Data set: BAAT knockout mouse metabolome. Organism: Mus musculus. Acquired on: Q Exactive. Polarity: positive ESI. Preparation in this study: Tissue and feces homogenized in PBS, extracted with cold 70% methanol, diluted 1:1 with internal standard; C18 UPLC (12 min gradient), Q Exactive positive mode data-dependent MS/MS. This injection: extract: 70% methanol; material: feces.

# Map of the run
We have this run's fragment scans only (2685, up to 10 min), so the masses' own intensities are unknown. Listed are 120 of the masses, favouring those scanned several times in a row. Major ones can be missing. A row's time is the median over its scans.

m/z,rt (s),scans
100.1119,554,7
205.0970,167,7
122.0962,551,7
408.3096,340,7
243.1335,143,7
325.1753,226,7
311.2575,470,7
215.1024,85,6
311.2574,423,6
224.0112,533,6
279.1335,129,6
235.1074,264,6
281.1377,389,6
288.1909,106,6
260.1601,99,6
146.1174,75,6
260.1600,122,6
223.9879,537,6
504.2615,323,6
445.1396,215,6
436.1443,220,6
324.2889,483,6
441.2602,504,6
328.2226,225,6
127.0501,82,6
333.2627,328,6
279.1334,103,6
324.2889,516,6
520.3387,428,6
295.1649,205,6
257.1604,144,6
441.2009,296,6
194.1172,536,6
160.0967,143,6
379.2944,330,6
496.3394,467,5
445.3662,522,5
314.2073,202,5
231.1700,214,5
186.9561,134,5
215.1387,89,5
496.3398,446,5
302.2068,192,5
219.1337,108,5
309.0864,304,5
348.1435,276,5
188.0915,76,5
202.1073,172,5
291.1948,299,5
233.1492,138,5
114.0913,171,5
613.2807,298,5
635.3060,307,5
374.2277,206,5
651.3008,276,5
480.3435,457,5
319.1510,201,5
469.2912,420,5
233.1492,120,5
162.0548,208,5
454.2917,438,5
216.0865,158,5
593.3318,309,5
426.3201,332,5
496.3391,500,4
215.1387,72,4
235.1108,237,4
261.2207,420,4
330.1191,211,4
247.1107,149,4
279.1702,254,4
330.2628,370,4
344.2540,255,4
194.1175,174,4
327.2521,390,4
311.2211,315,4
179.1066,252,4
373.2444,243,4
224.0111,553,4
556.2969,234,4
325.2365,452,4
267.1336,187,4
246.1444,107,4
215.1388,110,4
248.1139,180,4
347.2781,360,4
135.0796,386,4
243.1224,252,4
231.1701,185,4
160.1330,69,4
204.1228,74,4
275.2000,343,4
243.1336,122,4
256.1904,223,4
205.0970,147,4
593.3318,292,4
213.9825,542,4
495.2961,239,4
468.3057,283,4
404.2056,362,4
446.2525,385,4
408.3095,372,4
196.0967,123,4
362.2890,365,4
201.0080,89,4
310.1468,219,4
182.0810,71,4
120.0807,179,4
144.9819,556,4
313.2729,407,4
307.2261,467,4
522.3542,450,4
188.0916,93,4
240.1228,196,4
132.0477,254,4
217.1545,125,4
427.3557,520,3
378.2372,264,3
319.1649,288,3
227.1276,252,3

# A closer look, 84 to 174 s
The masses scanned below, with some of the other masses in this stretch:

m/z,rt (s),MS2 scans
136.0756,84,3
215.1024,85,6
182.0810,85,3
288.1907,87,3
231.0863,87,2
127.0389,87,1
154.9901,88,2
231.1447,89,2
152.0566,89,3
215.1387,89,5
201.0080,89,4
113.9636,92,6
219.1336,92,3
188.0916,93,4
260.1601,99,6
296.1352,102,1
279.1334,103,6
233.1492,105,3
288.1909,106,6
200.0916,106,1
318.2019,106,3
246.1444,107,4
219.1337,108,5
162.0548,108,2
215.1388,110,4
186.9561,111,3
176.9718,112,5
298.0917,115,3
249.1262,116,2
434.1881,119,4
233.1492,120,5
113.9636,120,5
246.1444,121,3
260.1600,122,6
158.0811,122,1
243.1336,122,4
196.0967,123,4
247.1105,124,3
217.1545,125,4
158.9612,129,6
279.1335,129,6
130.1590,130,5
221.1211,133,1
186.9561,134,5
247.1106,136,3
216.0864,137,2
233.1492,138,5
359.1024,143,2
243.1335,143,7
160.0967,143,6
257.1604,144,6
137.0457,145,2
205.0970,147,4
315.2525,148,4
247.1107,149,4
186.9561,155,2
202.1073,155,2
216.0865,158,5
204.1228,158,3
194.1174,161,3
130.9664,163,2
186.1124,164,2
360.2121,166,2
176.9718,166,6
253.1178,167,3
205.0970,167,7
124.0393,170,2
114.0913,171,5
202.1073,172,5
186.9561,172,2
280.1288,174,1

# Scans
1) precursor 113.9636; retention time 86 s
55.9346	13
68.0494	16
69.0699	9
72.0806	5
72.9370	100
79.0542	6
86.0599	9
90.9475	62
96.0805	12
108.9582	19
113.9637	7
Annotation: Probably not a sample metabolite as such: iron adduct ion, FeC2H4NO+.

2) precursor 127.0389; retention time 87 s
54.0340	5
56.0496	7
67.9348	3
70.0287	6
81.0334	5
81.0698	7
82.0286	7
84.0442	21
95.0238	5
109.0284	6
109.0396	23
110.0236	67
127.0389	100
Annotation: Composition C6H7O3+; not identified further.

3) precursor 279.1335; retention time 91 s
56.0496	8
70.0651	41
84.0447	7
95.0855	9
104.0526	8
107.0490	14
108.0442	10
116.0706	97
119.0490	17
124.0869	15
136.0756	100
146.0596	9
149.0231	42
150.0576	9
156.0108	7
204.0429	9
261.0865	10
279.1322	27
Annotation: [M+H]+ of C14H18N2O4; probably tyrosyl-proline, NC(Cc1ccc(O)cc1)C(=O)N1CCCC1C(=O)O or a near isomer. Class: Carboxylic acids and derivatives.
Peaks: 56.0496 = C3H6N+; 70.0651 = C4H8N+; 84.0447 = C4H6NO+; 95.0855 = C7H11+; 107.0490 = C7H7O+; 108.0442 = C6H6NO+; 116.0706 = C5H10NO2+; 119.0490 = C8H7O+; 136.0756 = C8H10NO+; 146.0596 = C9H8NO+; 149.0231 = C8H5O3+; 279.1322 = C14H19N2O4+ precursor

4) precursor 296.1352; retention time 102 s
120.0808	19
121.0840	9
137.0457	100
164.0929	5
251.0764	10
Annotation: Ion C12H18N5O4+, likely [M+H]+ of C12H17N5O4; structure open.
Peaks: 120.0808 = C8H10N+; 137.0457 = C5H5N4O+; 164.0929 = C7H10N5+; 251.0764 = C10H11N4O4+ (loss of C2H7N)

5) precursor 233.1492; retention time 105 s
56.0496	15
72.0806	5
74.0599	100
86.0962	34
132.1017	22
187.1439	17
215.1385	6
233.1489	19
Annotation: Ion C10H21N2O4+, likely [M+H]+ of C10H20N2O4; structure open. Class: Carboxylic acids and derivatives.
Peaks: 56.0496 = C3H6N+; 72.0806 = C4H10N+; 74.0599 = C3H8NO+; 86.0962 = C5H12N+; 132.1017 = C6H14NO2+; 187.1439 = C9H19N2O2+ (loss of CH2O2); 215.1385 = C10H19N2O3+ (loss of H2O); 233.1489 = C10H21N2O4+ precursor

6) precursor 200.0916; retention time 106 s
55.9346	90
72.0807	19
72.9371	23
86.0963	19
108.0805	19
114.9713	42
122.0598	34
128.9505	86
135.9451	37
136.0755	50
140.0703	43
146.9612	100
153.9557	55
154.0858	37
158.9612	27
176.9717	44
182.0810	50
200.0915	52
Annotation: Composition C9H14NO4+; not identified further. A better scan would help confirm this. Some main peaks are unassigned, so the spectrum may be mixed.

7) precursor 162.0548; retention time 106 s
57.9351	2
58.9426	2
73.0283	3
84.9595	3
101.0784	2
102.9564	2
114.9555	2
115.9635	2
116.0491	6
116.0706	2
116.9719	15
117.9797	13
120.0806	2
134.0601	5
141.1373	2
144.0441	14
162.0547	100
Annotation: Ion C9H8NO2+, likely [M+H]+ of C9H7NO2; structure open.

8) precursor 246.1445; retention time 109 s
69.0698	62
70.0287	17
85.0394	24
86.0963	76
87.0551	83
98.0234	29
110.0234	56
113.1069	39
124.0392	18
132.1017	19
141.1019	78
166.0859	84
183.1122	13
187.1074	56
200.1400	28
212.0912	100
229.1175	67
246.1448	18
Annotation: Ion C10H20N3O4+, likely [M+H]+ of C10H19N3O4; structure open. Class: Carboxylic acids and derivatives.
Structure candidates for C10H19N3O4 [M+H]+, most likely first: Asparaginyl-Isoleucine, CCC(C)C(NC(=O)C(N)CC(N)=O)C(=O)O (0.18); Asn-Leu, CC(C)CC(NC(=O)C(N)CC(N)=O)C(=O)O (0.04); none of these (0.78)
Peaks: 69.0698 = C5H9+; 70.0287 = C3H4NO+; 85.0394 = C3H5N2O+; 86.0963 = C5H12N+; 87.0551 = C3H7N2O+; 98.0234 = C4H4NO2+; 110.0234 = C5H4NO2+; 113.1069 = C6H13N2+; 124.0392 = C6H6NO2+; 132.1017 = C6H14NO2+; 141.1019 = C7H13N2O+; 166.0859 = C9H12NO2+; 183.1122 = C9H15N2O2+ (loss of CH5NO2); 187.1074 = C8H15N2O3+ (loss of C2H5NO); 200.1400 = C9H18N3O2+ (loss of CH2O2); 229.1175 = C10H17N2O4+ (loss of NH3); 246.1448 = C10H20N3O4+ precursor

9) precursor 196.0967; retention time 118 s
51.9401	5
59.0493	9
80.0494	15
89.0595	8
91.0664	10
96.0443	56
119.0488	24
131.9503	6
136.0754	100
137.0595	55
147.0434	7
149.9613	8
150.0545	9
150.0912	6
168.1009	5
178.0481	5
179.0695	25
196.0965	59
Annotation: [M+H]+ of C10H13NO3, probably Tyrosine methyl ester, COC(=O)C(N)Cc1ccc(O)cc1. Class: Carboxylic acids and derivatives.
Structure candidates for C10H13NO3 [M+H]+, most likely first: Tyrosine methyl ester, COC(=O)C(N)Cc1ccc(O)cc1 (0.85); none of these (0.15)
Peaks: 59.0493 = C3H7O+; 80.0494 = C5H6N+; 89.0595 = C4H9O2+; 96.0443 = C5H6NO+; 119.0488 = C8H7O+ (loss of C2H7NO2); 136.0754 = C8H10NO+ tyrosine immonium; 137.0595 = C8H9O2+ (loss of C2H5NO); 147.0434 = C9H7O2+; 150.0545 = C8H8NO2+ (loss of C2H6O); 150.0912 = C9H12NO+ (loss of CH2O2); 168.1009 = C9H14NO2+ (loss of CO); 179.0695 = C10H11O3+ (loss of NH3); 196.0965 = C10H14NO3+ precursor

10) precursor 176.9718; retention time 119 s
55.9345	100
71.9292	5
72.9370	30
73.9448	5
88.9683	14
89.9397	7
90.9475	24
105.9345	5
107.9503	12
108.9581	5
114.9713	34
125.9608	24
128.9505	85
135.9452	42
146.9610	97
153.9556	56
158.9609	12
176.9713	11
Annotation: Likely inorganic or metal-containing ion.

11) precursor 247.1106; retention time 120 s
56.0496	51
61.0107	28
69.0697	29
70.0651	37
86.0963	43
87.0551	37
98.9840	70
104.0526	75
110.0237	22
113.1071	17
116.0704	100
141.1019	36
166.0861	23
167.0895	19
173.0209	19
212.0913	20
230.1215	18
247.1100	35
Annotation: [M+H]+ of C10H18N2O3S; probably Methionylproline, CSCCC(N)C(=O)N1CCCC1C(=O)O or a near isomer. Class: Carboxylic acids and derivatives.
Peaks: 56.0496 = C3H6N+; 61.0107 = C2H5S+; 69.0697 = C5H9+; 70.0651 = C4H8N+; 86.0963 = C5H12N+; 87.0551 = C3H7N2O+; 104.0526 = C4H10NS+; 110.0237 = C5H4NO2+; 113.1071 = C6H13N2+; 116.0704 = C5H10NO2+; 141.1019 = C7H13N2O+; 166.0861 = C9H12NO2+; 247.1100 = C10H19N2O3S+ precursor

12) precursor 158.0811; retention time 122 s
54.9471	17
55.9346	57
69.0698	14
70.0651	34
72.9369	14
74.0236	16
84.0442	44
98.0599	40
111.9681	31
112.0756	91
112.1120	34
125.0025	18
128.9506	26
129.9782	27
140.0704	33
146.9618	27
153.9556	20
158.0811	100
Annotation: Composition C7H12NO3+; not identified further.

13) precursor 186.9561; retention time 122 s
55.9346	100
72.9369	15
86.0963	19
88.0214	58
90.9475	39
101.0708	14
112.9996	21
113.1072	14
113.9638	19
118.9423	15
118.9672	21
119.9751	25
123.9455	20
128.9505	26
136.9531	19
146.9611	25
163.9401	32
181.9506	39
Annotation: Likely inorganic or metal-containing ion.

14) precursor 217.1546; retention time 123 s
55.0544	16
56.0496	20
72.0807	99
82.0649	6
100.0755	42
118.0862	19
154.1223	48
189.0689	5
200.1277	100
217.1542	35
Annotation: [M+H]+ of C10H20N2O3; best candidate, uncertain: 2-(5-aminopentanoylamino)-3-methylbutanoic acid, CC(C)C(NC(=O)CCCCN)C(=O)O. Class: Carboxylic acids and derivatives.
Structure candidates for C10H20N2O3 [M+H]+, most likely first: 2-(5-aminopentanoylamino)-3-methylbutanoic acid, CC(C)C(NC(=O)CCCCN)C(=O)O (0.62); 2-(5-aminopentanoylamino)pentanoic acid, CCCC(NC(=O)CCCCN)C(=O)O (0.05); none of these (0.33)
Peaks: 55.0544 = C4H7+; 56.0496 = C3H6N+; 72.0807 = C4H10N+; 82.0649 = C5H8N+; 100.0755 = C5H10NO+; 118.0862 = C5H12NO2+ (loss of C5H9NO); 154.1223 = C9H16NO+ (loss of CH5NO2); 200.1277 = C10H18NO3+ (loss of NH3); 217.1542 = C10H21N2O3+ precursor

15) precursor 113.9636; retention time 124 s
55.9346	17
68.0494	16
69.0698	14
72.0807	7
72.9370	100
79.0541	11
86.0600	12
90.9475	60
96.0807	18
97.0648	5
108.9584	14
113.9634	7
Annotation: Probably not a sample metabolite as such: iron adduct ion, FeC2H4NO+.

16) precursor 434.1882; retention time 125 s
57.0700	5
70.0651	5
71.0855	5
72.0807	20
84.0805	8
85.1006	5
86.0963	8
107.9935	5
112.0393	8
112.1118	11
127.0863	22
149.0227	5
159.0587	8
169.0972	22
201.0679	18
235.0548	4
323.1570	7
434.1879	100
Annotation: Tentative composition C17H32N5O4S2+.
Peaks: 57.0700 = C4H9+; 70.0651 = C4H8N+; 71.0855 = C5H11+; 72.0807 = C4H10N+; 84.0805 = C5H10N+; 85.1006 = C6H13+; 86.0963 = C5H12N+; 107.9935 = C2H6NS2+; 112.0393 = C5H6NO2+; 112.1118 = C7H14N+; 127.0863 = C6H11N2O+; 149.0227 = C8H5O3+; 159.0587 = C6H11N2OS+; 169.0972 = C8H13N2O2+; 323.1570 = C12H27N4O2S2+; 434.1879 = C17H32N5O4S2+ precursor

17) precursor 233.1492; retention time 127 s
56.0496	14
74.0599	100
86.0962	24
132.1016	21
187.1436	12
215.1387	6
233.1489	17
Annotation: Ion C10H21N2O4+, likely [M+H]+ of C10H20N2O4; structure open. Class: Carboxylic acids and derivatives.
Peaks: 56.0496 = C3H6N+; 74.0599 = C3H8NO+; 86.0962 = C5H12N+; 132.1016 = C6H14NO2+; 187.1436 = C9H19N2O2+ (loss of CH2O2); 215.1387 = C10H19N2O3+ (loss of H2O); 233.1489 = C10H21N2O4+ precursor

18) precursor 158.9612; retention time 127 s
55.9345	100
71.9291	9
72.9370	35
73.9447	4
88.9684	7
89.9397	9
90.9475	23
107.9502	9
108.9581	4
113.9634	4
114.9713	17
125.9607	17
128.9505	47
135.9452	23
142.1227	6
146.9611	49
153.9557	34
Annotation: Likely inorganic or metal-containing ion.

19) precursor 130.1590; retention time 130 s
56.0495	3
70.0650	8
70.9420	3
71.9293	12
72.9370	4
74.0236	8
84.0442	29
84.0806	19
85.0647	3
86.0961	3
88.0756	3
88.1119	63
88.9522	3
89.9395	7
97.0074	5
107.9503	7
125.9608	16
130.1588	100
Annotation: Tentative composition C8H20N+.

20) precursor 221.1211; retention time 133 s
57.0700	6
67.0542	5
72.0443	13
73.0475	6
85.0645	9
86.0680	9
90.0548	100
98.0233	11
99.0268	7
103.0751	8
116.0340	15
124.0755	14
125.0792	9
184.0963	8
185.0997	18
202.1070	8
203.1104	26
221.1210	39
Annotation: [M+H]+ of C9H17NO5, probably pantothenic acid, CC(C)(CO)C(O)C(=O)NCCC(=O)O. The selected precursor is its M+1 isotope peak.

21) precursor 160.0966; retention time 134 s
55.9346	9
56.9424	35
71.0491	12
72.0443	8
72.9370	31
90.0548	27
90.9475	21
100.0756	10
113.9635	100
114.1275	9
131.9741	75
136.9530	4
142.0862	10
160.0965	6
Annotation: Ion C7H14NO3+, likely [M+H]+ of C7H13NO3; structure open. Some main peaks are unassigned, so the spectrum may be mixed.

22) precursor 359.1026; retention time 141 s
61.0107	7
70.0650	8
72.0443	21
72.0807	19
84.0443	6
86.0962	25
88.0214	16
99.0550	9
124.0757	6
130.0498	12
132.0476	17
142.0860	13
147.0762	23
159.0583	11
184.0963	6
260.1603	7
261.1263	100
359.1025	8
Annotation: [M+H]+ of C11H23N2O7PS, probably Phosphopantetheine, CC(C)(COP(=O)(O)O)C(O)C(=O)NCCC(=O)NCCS.
Structure candidates for C11H23N2O7PS [M+H]+, most likely first: Phosphopantetheine, CC(C)(COP(=O)(O)O)C(O)C(=O)NCCC(=O)NCCS (0.77); none of these (0.23)
Peaks: 61.0107 = C2H5S+; 70.0650 = C4H8N+; 72.0443 = C3H6NO+; 72.0807 = C4H10N+; 84.0443 = C4H6NO+; 86.0962 = C5H12N+; 88.0214 = C3H6NS+; 99.0550 = C4H7N2O+; 124.0757 = C7H10NO+; 130.0498 = C5H8NO3+; 132.0476 = C5H10NOS+ (piece *CCC(=O)NCCS); 142.0860 = C7H12NO2+; 147.0762 = C5H11N2O3+; 159.0583 = C6H11N2OS+; 184.0963 = C9H14NO3+; 261.1263 = C11H21N2O3S+ (piece *CC(C)(C)C(O)C(=O)NCCC(=O)NCCS); 359.1025 = C11H24N2O7PS+ precursor

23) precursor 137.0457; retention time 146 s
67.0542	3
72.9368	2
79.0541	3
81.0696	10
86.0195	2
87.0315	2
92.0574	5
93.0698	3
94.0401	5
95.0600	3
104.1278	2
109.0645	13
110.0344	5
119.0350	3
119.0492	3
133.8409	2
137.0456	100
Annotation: Composition C5H5N4O+; not identified further.

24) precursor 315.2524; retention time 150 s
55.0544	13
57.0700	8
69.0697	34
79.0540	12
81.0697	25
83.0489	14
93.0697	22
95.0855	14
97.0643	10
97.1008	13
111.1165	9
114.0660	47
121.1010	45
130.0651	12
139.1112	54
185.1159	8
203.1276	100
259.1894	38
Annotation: [M+H]+ of C18H34O4, probably Dibutyl sebacate, CCCCOC(=O)CCCCCCCCC(=O)OCCCC. Class: Fatty Acyls.
Structure candidates for C18H34O4 [M+H]+, most likely first: Dibutyl sebacate, CCCCOC(=O)CCCCCCCCC(=O)OCCCC (0.90); none of these (0.10)
Peaks: 55.0544 = C4H7+; 57.0700 = C4H9+ (piece *CCCC); 69.0697 = C5H9+; 79.0540 = C6H7+; 81.0697 = C6H9+; 83.0489 = C5H7O+; 93.0697 = C7H9+; 95.0855 = C7H11+; 97.0643 = C6H9O+; 97.1008 = C7H13+; 111.1165 = C8H15+; 121.1010 = C9H13+; 139.1112 = C9H15O+; 203.1276 = C10H19O4+; 259.1894 = C14H27O4+ (piece *OC(=O)CCCCCCCCC(=O)OCCCC)

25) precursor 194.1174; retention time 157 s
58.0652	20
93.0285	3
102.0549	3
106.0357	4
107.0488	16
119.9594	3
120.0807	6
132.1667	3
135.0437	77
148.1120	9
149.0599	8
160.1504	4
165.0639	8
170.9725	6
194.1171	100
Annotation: [M]+ of C11H16NO2; best candidate, uncertain: (4-carboxyphenyl)methyl-trimethylazanium, C[N+](C)(C)Cc1ccc(C(=O)O)cc1.
Structure candidates for C11H16NO2 [M]+, most likely first: (4-carboxyphenyl)methyl-trimethylazanium, C[N+](C)(C)Cc1ccc(C(=O)O)cc1 (0.54); (3-carboxyphenyl)methyl-trimethylazanium, C[N+](C)(C)Cc1cccc(C(=O)O)c1 (0.06); none of these (0.40)
Peaks: 58.0652 = C3H8N+; 102.0549 = C4H8NO2+ (loss of C7H8); 107.0488 = C7H7O+ (loss of C4H9NO); 120.0807 = C8H10N+ (loss of C3H6O2); 135.0437 = C8H7O2+ (loss of C3H9N); 148.1120 = C10H14N+ (loss of CH2O2); 149.0599 = C9H9O2+ (loss of C2H7N); 194.1171 = C11H16NO2+ precursor

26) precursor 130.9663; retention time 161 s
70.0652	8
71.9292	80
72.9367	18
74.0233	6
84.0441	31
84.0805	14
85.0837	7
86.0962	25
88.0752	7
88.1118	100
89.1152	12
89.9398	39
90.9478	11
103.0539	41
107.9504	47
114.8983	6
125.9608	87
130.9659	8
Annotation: Probably not a sample metabolite as such: iron adduct ion, FeC2H5NO2+.

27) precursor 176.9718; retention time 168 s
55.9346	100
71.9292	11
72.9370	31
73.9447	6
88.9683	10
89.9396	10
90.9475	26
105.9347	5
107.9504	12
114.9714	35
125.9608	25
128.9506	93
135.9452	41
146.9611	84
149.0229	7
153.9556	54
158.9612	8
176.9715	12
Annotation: Likely inorganic or metal-containing ion.

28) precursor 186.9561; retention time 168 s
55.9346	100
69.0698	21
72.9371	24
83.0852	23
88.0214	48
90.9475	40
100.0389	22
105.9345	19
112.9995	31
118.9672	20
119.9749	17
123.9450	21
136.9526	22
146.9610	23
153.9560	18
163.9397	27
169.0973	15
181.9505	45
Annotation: Likely inorganic or metal-containing ion.

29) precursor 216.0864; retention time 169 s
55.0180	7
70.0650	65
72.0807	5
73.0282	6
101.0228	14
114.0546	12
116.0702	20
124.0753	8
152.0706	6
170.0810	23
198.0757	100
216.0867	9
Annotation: [M+H]+ of C9H13NO5, probably Succinyl-L-proline, O=C(O)CCC(=O)N1CCCC1C(=O)O. Class: Carboxylic acids and derivatives.
Structure candidates for C9H13NO5 [M+H]+, most likely first: Succinyl-L-proline, O=C(O)CCC(=O)N1CCCC1C(=O)O (0.78); none of these (0.22)
Peaks: 55.0180 = C3H3O+; 70.0650 = C4H8N+ pyrrolinium (proline/pyrrolidine immonium); 72.0807 = C4H10N+; 73.0282 = C3H5O2+; 101.0228 = C4H5O3+ (piece *C(=O)CCC(=O)O); 114.0546 = C5H8NO2+ (piece *N1CCCC1C(=O)O); 116.0702 = C5H10NO2+ (piece *N1CCCC1C(=O)O); 124.0753 = C7H10NO+ (loss of C2H4O4); 152.0706 = C8H10NO2+ (loss of CH2O2 + H2O); 170.0810 = C8H12NO3+ (loss of CH2O2); 198.0757 = C9H12NO4+ (loss of H2O); 216.0867 = C9H14NO5+ precursor

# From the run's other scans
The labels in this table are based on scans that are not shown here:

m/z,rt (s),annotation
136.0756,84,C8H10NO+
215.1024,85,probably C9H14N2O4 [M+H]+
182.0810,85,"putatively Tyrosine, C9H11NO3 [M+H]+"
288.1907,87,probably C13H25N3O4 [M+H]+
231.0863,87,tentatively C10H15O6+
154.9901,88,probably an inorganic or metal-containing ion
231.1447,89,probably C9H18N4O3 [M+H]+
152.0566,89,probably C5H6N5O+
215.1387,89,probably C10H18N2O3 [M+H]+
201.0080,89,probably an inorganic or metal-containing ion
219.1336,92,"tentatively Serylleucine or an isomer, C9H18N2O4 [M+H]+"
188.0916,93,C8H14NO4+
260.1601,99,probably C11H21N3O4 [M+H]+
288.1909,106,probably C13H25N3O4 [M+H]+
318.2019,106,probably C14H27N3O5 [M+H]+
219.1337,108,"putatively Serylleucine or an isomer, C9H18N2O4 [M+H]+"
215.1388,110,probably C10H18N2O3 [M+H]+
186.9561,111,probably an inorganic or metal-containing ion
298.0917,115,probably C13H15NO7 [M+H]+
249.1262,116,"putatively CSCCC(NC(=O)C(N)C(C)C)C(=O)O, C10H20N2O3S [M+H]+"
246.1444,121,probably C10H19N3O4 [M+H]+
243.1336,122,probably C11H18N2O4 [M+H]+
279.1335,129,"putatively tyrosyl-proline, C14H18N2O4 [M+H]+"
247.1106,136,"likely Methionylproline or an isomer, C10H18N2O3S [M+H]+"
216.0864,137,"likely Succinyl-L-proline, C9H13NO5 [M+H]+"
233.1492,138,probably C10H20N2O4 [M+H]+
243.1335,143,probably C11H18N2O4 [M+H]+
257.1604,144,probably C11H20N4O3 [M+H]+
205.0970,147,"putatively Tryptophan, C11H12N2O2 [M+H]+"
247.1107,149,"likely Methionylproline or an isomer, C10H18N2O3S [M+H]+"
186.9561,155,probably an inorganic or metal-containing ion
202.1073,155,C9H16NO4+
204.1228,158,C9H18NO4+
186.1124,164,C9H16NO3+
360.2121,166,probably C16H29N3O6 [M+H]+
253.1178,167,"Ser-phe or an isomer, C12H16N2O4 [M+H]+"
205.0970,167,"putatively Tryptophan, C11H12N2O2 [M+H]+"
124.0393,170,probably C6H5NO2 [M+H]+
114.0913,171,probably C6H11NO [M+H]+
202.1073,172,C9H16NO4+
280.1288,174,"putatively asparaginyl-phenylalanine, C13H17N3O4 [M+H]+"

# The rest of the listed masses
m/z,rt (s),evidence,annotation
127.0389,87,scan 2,probably C6H7O3+
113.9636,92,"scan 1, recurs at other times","probably an iron adduct ion (perhaps background, or a peak's tail)"
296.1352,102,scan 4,probably C12H17N5O4 [M+H]+
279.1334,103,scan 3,"likely tyrosyl-proline or an isomer, C14H18N2O4 [M+H]+"
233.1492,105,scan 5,probably C10H20N2O4 [M+H]+
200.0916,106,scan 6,probably C9H14NO4+ (the spectrum may be mixed)
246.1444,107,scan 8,probably C10H19N3O4 [M+H]+
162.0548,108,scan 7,probably C9H7NO2 [M+H]+
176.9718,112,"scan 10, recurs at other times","probably an inorganic or metal-containing ion (perhaps background, or a peak's tail)"
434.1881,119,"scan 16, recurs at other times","tentatively C17H32N5O4S2+ (perhaps background, or a peak's tail)"
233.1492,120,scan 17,probably C10H20N2O4 [M+H]+
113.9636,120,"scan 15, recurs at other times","probably an iron adduct ion (perhaps background, or a peak's tail)"
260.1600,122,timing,probably [M+NH4]+ of the molecule that gives 243.1336 (C11H18N2O4)
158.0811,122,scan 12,probably C7H12NO3+
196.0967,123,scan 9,"likely Tyrosine methyl ester, C10H13NO3 [M+H]+"
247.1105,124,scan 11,"likely Methionylproline or an isomer, C10H18N2O3S [M+H]+"
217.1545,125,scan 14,"tentatively 2-(5-aminopentanoylamino)-3-methylbutanoic acid, C10H20N2O3 [M+H]+"
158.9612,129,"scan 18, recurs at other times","probably an inorganic or metal-containing ion (perhaps background, or a peak's tail)"
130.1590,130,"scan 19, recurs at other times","tentatively C8H20N+ (perhaps background, or a peak's tail)"
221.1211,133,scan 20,perhaps an isotope peak of C9H18NO5+
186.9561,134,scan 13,probably an inorganic or metal-containing ion
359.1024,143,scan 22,"likely Phosphopantetheine, C11H23N2O7PS [M+H]+"
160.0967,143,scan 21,probably C7H13NO3 [M+H]+ (the spectrum may be mixed)
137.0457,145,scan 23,probably C5H5N4O+
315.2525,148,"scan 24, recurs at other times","likely Dibutyl sebacate, C18H34O4 [M+H]+, usually a lab contaminant (perhaps background, or a peak's tail)"
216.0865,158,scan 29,"likely Succinyl-L-proline, C9H13NO5 [M+H]+"
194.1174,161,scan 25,"tentatively (4-carboxyphenyl)methyl-trimethylazanium, C11H16NO2 [M]+, usually a lab contaminant"
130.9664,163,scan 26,probably an iron adduct ion
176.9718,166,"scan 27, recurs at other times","probably an inorganic or metal-containing ion (perhaps background, or a peak's tail)"
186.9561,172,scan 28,probably an inorganic or metal-containing ion

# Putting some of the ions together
- At 122 s, 2 masses probably come from one molecule, C11H18N2O4: 243.1336 [M+H]+ and 260.1600 [M+NH4]+.